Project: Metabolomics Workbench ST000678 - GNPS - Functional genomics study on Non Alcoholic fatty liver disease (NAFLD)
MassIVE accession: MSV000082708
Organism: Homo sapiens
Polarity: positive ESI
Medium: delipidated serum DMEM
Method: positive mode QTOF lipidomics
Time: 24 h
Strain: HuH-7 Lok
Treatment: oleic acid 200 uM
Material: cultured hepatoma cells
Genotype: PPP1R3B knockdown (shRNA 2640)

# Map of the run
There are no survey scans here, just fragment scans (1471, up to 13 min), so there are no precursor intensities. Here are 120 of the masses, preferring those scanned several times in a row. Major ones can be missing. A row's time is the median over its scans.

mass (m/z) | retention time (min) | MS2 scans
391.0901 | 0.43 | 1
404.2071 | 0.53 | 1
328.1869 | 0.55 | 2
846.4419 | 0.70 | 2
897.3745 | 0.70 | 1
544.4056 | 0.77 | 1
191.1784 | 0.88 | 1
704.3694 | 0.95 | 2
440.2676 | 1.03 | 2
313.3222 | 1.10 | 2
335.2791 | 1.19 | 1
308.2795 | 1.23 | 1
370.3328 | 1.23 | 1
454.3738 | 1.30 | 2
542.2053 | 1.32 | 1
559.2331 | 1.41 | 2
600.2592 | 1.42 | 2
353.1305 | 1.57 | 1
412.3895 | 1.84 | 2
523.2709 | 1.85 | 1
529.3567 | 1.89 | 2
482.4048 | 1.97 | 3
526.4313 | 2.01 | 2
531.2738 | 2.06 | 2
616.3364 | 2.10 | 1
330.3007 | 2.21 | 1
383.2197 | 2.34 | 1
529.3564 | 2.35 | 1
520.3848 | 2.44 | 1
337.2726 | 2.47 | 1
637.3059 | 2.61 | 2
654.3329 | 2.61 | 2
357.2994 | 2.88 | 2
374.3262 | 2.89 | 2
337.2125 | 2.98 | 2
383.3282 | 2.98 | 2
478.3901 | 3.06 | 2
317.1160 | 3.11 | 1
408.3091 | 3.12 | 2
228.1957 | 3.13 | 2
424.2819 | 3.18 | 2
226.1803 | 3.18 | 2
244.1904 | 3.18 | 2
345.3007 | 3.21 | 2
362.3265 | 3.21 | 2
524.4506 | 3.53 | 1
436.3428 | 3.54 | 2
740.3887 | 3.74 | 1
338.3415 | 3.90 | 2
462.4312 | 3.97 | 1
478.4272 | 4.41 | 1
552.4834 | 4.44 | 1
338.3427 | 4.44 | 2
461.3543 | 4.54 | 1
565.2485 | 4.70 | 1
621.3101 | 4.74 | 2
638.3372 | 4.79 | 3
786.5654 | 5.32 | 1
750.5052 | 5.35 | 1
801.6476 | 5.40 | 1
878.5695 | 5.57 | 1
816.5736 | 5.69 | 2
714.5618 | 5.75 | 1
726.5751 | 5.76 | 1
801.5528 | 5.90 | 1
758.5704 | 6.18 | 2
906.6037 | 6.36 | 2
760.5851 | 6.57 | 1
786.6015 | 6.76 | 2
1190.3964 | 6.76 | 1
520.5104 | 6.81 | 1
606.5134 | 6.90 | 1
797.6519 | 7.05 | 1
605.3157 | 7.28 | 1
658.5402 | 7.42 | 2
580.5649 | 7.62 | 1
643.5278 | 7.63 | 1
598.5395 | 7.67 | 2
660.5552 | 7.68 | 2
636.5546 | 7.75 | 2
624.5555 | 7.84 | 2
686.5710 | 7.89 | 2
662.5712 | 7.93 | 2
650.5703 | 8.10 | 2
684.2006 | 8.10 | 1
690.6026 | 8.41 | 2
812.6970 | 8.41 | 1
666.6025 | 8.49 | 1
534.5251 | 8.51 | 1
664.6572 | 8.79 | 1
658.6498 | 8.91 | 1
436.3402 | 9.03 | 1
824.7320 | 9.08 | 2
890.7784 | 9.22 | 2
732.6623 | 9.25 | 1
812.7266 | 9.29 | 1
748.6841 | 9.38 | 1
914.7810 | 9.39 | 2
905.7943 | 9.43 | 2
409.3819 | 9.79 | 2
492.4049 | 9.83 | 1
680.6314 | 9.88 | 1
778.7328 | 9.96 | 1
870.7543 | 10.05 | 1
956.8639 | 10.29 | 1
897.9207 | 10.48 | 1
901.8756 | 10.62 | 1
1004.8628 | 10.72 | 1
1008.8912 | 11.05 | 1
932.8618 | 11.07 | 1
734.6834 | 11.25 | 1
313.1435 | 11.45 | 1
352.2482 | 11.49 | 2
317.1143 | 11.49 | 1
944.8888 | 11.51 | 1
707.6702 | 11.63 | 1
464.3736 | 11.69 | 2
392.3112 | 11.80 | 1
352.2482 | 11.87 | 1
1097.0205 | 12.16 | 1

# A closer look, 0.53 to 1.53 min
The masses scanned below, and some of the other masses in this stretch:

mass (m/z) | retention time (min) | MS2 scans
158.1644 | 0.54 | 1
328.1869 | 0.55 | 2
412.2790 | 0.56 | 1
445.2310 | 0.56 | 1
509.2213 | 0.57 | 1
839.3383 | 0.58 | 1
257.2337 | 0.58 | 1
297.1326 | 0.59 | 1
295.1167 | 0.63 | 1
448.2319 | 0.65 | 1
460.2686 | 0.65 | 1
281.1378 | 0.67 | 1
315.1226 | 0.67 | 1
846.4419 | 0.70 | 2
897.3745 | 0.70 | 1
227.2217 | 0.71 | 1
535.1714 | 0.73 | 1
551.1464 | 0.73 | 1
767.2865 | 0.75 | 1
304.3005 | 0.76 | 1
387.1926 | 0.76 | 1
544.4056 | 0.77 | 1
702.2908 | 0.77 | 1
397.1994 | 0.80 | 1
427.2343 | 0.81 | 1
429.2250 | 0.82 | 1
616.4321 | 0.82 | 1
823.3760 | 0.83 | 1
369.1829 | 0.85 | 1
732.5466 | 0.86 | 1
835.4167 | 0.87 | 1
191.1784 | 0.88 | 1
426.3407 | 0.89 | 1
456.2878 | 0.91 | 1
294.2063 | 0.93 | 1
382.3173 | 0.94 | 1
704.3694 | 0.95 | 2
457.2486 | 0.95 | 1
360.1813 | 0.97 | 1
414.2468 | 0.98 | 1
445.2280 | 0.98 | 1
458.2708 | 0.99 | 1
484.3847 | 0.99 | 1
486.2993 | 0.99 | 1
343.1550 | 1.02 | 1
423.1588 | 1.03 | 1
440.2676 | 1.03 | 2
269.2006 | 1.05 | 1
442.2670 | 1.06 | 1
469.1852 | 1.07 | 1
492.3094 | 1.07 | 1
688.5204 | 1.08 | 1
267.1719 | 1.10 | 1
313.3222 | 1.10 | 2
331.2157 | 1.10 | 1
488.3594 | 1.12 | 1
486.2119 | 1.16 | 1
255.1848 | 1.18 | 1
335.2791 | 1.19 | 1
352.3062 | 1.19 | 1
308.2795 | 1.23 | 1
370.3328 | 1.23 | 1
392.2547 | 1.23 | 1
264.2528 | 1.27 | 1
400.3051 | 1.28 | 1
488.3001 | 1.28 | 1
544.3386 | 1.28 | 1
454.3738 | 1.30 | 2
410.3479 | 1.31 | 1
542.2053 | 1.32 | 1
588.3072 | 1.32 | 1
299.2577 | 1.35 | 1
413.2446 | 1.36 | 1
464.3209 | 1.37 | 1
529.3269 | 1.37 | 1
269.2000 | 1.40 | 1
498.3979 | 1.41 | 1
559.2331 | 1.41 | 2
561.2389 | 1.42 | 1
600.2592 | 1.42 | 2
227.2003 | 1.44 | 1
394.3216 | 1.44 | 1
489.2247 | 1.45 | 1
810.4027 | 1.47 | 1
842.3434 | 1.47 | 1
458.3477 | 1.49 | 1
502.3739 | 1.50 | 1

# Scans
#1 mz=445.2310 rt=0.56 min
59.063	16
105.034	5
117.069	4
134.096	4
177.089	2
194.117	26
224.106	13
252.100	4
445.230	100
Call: By mass alone: 134.096 C9H12N+, 117.069 C9H9+.

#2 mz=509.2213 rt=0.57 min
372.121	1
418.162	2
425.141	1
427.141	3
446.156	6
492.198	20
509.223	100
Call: Ranked ion formulas (unconfirmed): C27H33N4O4S+ 0.18.

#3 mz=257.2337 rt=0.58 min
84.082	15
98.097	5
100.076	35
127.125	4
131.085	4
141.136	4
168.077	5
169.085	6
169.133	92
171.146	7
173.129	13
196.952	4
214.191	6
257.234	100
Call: The ion is C13H29N4O+. A better scan would help confirm this.
Peak assignments:
- 84.082 C5H10N+
- 98.097 C6H12N+
- 100.076 C5H10NO+
- 131.085 C10H11+
- 169.133 C9H17N2O+ (C4H12N2 lost)
- 214.191 C11H24N3O+ (C2H5N lost)
- 257.234 C13H29N4O+ precursor

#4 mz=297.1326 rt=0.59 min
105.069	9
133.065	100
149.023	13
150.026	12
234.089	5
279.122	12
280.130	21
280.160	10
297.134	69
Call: C15H21O6+; most likely C15H20O6 as [M+H]+. No structure assigned.
Peak assignments:
- 105.069 C8H9+
- 133.065 C9H9O+
- 149.023 C8H5O3+
- 279.122 C15H19O5+ (H2O lost)
- 280.130 C15H20O5+•
- 297.134 C15H21O6+ precursor

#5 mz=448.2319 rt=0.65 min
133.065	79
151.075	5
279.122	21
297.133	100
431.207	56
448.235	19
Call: C24H34NO7+; most likely C24H30O7 as [M+NH4]+. No structure assigned.
Peak assignments:
- 133.065 C9H9O+
- 151.075 C9H11O2+
- 279.122 C15H19O5+
- 297.133 C15H21O6+
- 431.207 C24H31O7+ (NH3 lost)
- 448.235 C24H34NO7+ precursor

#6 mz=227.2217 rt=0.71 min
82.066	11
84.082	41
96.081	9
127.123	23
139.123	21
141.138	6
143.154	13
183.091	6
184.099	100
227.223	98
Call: Tentative composition C12H27N4+. The call may need more than this one scan.

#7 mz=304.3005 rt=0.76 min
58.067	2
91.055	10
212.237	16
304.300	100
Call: Benzododecinium, CCCCCCCCCCCC[N+](C)(C)Cc1ccccc1 or a close isomer (C21H38N, [M]+). Class: Benzene and substituted derivatives.
Peak assignments:
- 91.055 C7H7+
- 212.237 C14H30N+ (C7H8 lost)
- 304.300 C21H38N+ precursor

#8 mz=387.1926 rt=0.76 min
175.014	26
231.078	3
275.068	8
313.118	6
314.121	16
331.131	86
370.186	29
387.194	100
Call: Tentative composition C21H27N2O5+. A better scan would help confirm this.

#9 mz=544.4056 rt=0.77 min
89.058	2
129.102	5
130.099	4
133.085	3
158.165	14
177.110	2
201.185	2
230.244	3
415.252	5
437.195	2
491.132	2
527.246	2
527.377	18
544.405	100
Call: Tentative composition C26H58NO10+. The call may need more than this one scan.
Peak assignments:
- 89.058 C4H9O2+
- 133.085 C6H13O3+
- 201.185 C12H25O2+
- 415.252 C18H39O10+
- 527.377 C26H55O10+ (NH3 lost)
- 544.405 C26H58NO10+ precursor

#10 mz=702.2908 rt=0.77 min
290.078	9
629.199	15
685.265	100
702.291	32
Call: Precursor loses NH3 to 685.265. Ranked ion formulas (unconfirmed): C37H43F3NO9+ 0.64; C39H44NO11+ 0.29. Top candidate: [M+NH4]+ of C37H39F3O9. Under C37H43F3NO9+: assigned ions: 685.265 C37H40F3O9+, 629.199 C33H32F3O9+.

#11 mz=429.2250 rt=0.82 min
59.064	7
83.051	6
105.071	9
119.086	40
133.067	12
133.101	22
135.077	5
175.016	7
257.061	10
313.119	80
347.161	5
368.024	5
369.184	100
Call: By mass alone: 133.101 C10H13+, 119.086 C9H11+, 105.071 C8H9+.

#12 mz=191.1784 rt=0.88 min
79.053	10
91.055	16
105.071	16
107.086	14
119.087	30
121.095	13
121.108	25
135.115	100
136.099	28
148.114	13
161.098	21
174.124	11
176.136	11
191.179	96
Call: Tentative composition C14H23+. A better scan would help confirm this.

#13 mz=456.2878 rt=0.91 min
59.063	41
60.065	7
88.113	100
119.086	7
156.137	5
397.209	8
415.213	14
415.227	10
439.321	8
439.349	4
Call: By mass alone: 119.086 C9H11+, 88.113 C5H14N+.

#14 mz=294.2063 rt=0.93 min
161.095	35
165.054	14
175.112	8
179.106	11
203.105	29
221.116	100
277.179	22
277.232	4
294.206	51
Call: The ion is C17H28NO3+. Class: Benzene and substituted derivatives.
Peak assignments:
- 161.095 C11H13O+
- 165.054 C9H9O3+
- 175.112 C12H15O+
- 179.106 C11H15O2+
- 221.116 C13H17O3+ (C4H11N lost)
- 277.179 C17H25O3+ (NH3 lost)
- 294.206 C17H28NO3+ precursor

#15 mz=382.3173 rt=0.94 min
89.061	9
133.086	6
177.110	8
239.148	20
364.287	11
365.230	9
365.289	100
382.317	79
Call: Precursor loses NH3 to 365.289. By mass alone: 133.086 C6H13O3+.

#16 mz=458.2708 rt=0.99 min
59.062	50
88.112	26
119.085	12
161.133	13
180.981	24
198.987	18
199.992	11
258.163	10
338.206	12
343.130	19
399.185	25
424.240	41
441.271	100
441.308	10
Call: By mass alone: 161.133 C12H17+, 119.085 C9H11+, 88.112 C5H14N+.

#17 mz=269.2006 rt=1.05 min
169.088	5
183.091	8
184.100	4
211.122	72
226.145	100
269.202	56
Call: C18H25N2+; most likely C18H24N2 as [M+H]+. No structure assigned.
Peak assignments:
- 183.091 C12H11N2+ (C6H14 lost)
- 211.122 C14H15N2+ (C4H10 lost)
- 226.145 C15H18N2+•
- 269.202 C18H25N2+ precursor
Chance of each structure for C18H24N2 [M+H]+:
- 4-N-phenyl-1-N,4-N-di(propan-2-yl)benzene-1,4-diamine, CC(C)Nc1ccc(N(c2ccccc2)C(C)C)cc1 (0.22)
- N-propan-2-yl-4-[4-(propan-2-ylamino)phenyl]aniline, CC(C)Nc1ccc(-c2ccc(NC(C)C)cc2)cc1 (0.03)
- other (0.75)

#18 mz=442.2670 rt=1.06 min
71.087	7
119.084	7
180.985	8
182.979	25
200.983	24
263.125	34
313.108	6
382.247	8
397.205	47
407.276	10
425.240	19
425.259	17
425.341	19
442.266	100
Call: Precursor loses NH3 to 425.240, C2H4O2 to 382.247. By mass alone: 71.087 C5H11+.

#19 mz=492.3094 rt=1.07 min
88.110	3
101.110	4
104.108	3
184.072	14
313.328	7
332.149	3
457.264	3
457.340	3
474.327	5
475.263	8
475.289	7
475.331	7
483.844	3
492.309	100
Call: Level 3: LPC 16:2 | C24H46NO7P | [M+H]+.
Peak assignments:
- 184.072 C5H15NO4P+
- 492.309 C24H47NO7P+ precursor

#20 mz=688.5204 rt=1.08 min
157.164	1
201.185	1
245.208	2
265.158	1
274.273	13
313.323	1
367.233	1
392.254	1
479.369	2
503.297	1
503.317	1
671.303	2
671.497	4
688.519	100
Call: Tentative composition C34H74NO12+. The call may need more than this one scan.
Peak assignments:
- 201.185 C12H25O2+
- 265.158 C19H21O+
- 274.273 C16H36NO2+
- 367.233 C17H35O8+
- 671.497 C34H71O12+ (NH3 lost)
- 688.519 C34H74NO12+ precursor

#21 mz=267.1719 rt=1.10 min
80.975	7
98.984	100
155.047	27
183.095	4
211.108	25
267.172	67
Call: C12H27O4P, seen as [M+H]+; assigned to Tributyl phosphate, CCCCOP(=O)(OCCCC)OCCCC. Class: Organic phosphoric acids and derivatives.
Peak assignments:
- 80.975 H2O3P+
- 98.984 H4O4P+
- 155.047 C4H12O4P+
- 211.108 C8H20O4P+ (C4H8 lost)
- 267.172 C12H28O4P+ precursor
Chance of each structure for C12H27O4P [M+H]+:
- Tributyl phosphate, CCCCOP(=O)(OCCCC)OCCCC (0.92)
- other (0.08)

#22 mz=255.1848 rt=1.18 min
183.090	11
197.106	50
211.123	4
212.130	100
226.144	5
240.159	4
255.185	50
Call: Level 4: C17H22N2 | [M+H]+.
Peak assignments:
- 183.090 C12H11N2+ (C5H12 lost)
- 197.106 C13H13N2+ (C4H10 lost)
- 211.123 C14H15N2+ (C3H8 lost)
- 212.130 C14H16N2+•
- 255.185 C17H23N2+ precursor

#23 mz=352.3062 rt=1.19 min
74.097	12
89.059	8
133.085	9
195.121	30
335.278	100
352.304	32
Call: C18H42NO5+; most likely C18H38O5 as [M+NH4]+. No structure assigned. Class: Organooxygen compounds.
Peak assignments:
- 335.278 C18H39O5+ (NH3 lost)
- 352.304 C18H42NO5+ precursor
Chance of each structure for C18H38O5 [M+NH4]+:
- 2-[2-[2-(2-decoxyethoxy)ethoxy]ethoxy]ethanol, CCCCCCCCCCOCCOCCOCCOCCO (0.49)
- 2-[2-[2-[2-(8-methylnonoxy)ethoxy]ethoxy]ethoxy]ethanol, CC(C)CCCCCCCOCCOCCOCCOCCO (0.04)
- other (0.47)

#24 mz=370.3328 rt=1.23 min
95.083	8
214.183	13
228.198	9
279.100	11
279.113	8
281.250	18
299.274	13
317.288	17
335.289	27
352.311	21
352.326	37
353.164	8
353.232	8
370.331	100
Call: Tentative composition C22H44NO3+.

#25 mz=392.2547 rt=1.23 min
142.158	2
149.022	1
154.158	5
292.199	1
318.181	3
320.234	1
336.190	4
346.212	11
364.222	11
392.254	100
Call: C21H34N3O4+; most likely C21H33N3O4 as [M+H]+. No structure assigned.
Peak assignments:
- 142.158 C9H20N+
- 149.022 C8H5O3+
- 154.158 C10H20N+
- 318.181 C17H24N3O3+ (C4H10O lost)
- 320.234 C18H30N3O2+ (C3H4O2 lost)
- 336.190 C17H26N3O4+ (C4H8 lost)
- 346.212 C19H28N3O3+ (C2H6O lost)
- 364.222 C19H30N3O4+ (C2H4 lost)
- 392.254 C21H34N3O4+ precursor
Chance of each structure for C21H33N3O4 [M+H]+:
- CCOC(=O)CCCCCCc1nc2cc(N(CCO)CCO)ccc2n1C (0.09)
- CCOC(=O)c1nn(CC(C)C)c2c1CN(C(=O)C1CCOC(C)(C)C1)CC2 (0.03)
- other (0.88)

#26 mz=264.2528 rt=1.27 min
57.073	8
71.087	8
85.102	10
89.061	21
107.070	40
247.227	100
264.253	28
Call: C14H34NO3+; most likely C14H30O3 as [M+NH4]+. No structure assigned.
Peak assignments:
- 85.102 C6H13+
- 107.070 C4H11O3+
- 247.227 C14H31O3+ (NH3 lost)
- 264.253 C14H34NO3+ precursor
Chance of each structure for C14H30O3 [M+NH4]+:
- 2-(2-decoxyethoxy)ethanol, CCCCCCCCCCOCCOCCO (0.42)
- 2-[2-(8-methylnonoxy)ethoxy]ethanol, CC(C)CCCCCCCOCCOCCO (0.05)
- 2-[2-(3-methylnonoxy)ethoxy]ethanol, CCCCCCC(C)CCOCCOCCO (0.04)
- 2-[2-(7-methylnonoxy)ethoxy]ethanol, CCC(C)CCCCCCOCCOCCO (0.03)
- other (0.46)

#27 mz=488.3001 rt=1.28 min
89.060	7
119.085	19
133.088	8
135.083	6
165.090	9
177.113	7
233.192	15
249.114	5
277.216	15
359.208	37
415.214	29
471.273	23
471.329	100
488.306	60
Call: Precursor loses NH3 to 471.273. By mass alone: 119.085 C9H11+, 89.060 C4H9O2+.

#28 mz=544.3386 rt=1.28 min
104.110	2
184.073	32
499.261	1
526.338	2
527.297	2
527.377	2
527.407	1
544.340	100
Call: C28H51NO7P+; most likely C28H50NO7P as [M+H]+. No structure assigned. Class: Glycerophospholipids. A better scan would help confirm this.
Peak assignments:
- 184.073 C5H15NO4P+
- 544.340 C28H51NO7P+ precursor

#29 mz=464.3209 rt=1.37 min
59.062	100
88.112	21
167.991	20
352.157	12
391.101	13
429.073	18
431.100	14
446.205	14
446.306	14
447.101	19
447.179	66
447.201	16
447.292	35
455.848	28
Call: Precursor loses NH3 to 447.292. By mass alone: 88.112 C5H14N+.

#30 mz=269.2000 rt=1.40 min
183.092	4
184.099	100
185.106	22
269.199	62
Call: The ion is C18H25N2+. Class: Organonitrogen compounds.
Peak assignments:
- 183.092 C12H11N2+ (C6H14 lost)
- 184.099 C12H12N2+•
- 185.106 C12H13N2+ (C6H12 lost)
- 269.199 C18H25N2+ precursor

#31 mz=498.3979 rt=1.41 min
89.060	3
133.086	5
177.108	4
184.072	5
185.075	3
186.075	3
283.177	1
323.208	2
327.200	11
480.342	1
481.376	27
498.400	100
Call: C25H56NO8+; most likely C25H52O8 as [M+NH4]+. No structure assigned. Class: Organooxygen compounds.
Peak assignments:
- 89.060 C4H9O2+
- 133.086 C6H13O3+
- 186.075 C8H12NO4+
- 283.177 C12H27O7+
- 327.200 C14H31O8+
- 481.376 C25H53O8+ (NH3 lost)
- 498.400 C25H56NO8+ precursor

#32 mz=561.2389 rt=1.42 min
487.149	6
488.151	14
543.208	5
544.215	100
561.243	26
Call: Precursor loses NH3 to 544.215. Ranked ion formulas (unconfirmed): C29H38FN2O6S+ 0.14.

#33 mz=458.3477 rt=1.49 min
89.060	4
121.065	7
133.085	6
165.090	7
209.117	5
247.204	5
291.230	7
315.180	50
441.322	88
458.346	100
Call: C25H48NO6+; most likely C25H44O6 as [M+NH4]+. No structure assigned. Class: Benzene and substituted derivatives.
Peak assignments:
- 121.065 C8H9O+
- 165.090 C10H13O2+
- 209.117 C12H17O3+
- 247.204 C17H27O+
- 315.180 C16H27O6+
- 441.322 C25H45O6+ (NH3 lost)
- 458.346 C25H48NO6+ precursor
Chance of each structure for C25H44O6 [M+NH4]+:
- CCCCCCC(C)(C)c1ccc(OCCOCCOCCOCCOCCO)cc1 (0.50)
- CCCCCCCCCc1ccc(OCCOCCOCCOCCOCCO)cc1 (0.06)
- CCC(C)CCC(CC)c1ccc(OCCOCCOCCOCCOCCO)cc1 (0.04)
- CCCCCC(C)(CC)c1ccc(OCCOCCOCCOCCOCCO)cc1 (0.04)
- other (0.36)

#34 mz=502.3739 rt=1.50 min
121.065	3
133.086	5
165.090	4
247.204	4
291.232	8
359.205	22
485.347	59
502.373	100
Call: C27H52NO7+; most likely C27H48O7 as [M+NH4]+. No structure assigned. Class: Benzene and substituted derivatives.
Peak assignments:
- 121.065 C8H9O+
- 165.090 C10H13O2+
- 247.204 C17H27O+
- 359.205 C18H31O7+
- 485.347 C27H49O7+ (NH3 lost)
- 502.373 C27H52NO7+ precursor
Chance of each structure for C27H48O7 [M+NH4]+:
- CCCCCCC(C)(C)c1ccc(OCCOCCOCCOCCOCCOCCO)cc1 (0.13)
- CCCCCCCCCc1ccc(OCCOCCOCCOCCOCCOCCO)cc1 (0.12)
- other (0.75)

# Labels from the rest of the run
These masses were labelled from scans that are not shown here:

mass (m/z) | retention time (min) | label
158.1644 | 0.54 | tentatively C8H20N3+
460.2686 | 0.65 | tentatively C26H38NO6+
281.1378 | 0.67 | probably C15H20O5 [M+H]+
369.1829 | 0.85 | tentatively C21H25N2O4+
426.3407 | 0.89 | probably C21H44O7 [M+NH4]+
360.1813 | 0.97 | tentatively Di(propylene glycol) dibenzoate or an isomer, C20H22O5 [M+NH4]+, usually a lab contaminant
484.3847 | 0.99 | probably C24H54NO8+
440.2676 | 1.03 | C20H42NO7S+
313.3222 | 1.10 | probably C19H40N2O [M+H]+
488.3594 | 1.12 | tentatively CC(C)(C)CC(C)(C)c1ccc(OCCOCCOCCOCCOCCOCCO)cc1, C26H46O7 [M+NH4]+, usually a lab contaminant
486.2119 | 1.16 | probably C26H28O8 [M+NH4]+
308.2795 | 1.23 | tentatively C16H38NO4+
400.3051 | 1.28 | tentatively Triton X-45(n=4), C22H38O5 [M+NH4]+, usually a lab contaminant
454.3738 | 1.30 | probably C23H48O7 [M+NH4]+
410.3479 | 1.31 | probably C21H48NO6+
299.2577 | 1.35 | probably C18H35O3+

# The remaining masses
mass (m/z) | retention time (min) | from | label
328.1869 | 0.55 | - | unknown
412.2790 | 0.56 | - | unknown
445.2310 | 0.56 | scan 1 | unknown
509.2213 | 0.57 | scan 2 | unknown
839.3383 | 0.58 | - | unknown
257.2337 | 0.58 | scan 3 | probably C13H29N4O+
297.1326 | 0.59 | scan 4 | probably C15H20O6 [M+H]+
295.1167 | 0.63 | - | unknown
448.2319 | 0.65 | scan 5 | probably C24H30O7 [M+NH4]+
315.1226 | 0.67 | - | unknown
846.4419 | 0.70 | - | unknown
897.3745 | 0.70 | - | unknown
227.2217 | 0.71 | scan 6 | tentatively C12H27N4+
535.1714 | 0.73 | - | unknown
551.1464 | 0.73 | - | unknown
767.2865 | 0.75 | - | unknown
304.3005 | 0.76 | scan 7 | Benzododecinium or an isomer, C21H38N [M]+, usually a lab contaminant
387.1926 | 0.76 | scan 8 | tentatively C21H27N2O5+
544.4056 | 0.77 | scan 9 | tentatively C26H58NO10+
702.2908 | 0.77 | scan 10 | unknown
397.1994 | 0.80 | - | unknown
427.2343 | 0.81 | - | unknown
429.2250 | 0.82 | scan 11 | unknown
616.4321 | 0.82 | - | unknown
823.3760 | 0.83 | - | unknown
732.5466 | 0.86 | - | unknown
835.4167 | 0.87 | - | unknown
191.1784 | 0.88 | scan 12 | tentatively C14H23+
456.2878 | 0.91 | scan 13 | unknown
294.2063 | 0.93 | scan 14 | C17H28NO3+
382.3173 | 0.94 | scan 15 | unknown
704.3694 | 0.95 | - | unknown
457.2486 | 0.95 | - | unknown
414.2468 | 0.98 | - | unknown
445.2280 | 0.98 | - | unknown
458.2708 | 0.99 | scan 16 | unknown
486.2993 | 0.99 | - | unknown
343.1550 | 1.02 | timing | probably [M+H]+ of the molecule that gives 360.1813 (tentatively Di(propylene glycol) dibenzoate or an isomer), usually a lab contaminant
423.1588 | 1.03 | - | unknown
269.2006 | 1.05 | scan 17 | probably C18H24N2 [M+H]+
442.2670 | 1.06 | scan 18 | unknown
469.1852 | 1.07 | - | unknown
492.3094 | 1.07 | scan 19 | LPC 16:2, C24H46NO7P [M+H]+
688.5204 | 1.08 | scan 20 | tentatively C34H74NO12+
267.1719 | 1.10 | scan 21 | Tributyl phosphate, C12H27O4P [M+H]+, usually a lab contaminant
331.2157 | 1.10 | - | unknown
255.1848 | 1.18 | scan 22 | probably C17H22N2 [M+H]+
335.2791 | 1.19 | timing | probably [M+H]+ of the molecule that gives 352.3062 (C18H38O5)
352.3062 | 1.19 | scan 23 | probably C18H38O5 [M+NH4]+
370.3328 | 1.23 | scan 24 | tentatively C22H44NO3+
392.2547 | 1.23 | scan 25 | probably C21H33N3O4 [M+H]+
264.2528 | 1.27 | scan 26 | probably C14H30O3 [M+NH4]+
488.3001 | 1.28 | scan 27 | unknown
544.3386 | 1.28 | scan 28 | probably C28H50NO7P [M+H]+
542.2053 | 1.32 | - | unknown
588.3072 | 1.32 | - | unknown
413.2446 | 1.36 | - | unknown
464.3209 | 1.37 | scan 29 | unknown
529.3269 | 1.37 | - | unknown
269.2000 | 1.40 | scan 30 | C18H25N2+
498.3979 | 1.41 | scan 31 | probably C25H52O8 [M+NH4]+
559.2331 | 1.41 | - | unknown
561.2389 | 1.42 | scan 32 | unknown
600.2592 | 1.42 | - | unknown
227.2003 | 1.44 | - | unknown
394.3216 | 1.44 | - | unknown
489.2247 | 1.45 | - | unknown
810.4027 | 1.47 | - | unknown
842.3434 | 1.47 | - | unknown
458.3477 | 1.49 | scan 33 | probably C25H44O6 [M+NH4]+
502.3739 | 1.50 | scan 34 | probably C27H48O7 [M+NH4]+

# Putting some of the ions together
- At 0.97 min, 2 masses probably come from one molecule, tentatively Di(propylene glycol) dibenzoate or an isomer (C20H22O5), usually a lab contaminant: 360.1813 [M+NH4]+ and 343.1550 [M+H]+.
- At 1.19 min, 2 masses probably come from one molecule, C18H38O5: 352.3062 [M+NH4]+ and 335.2791 [M+H]+.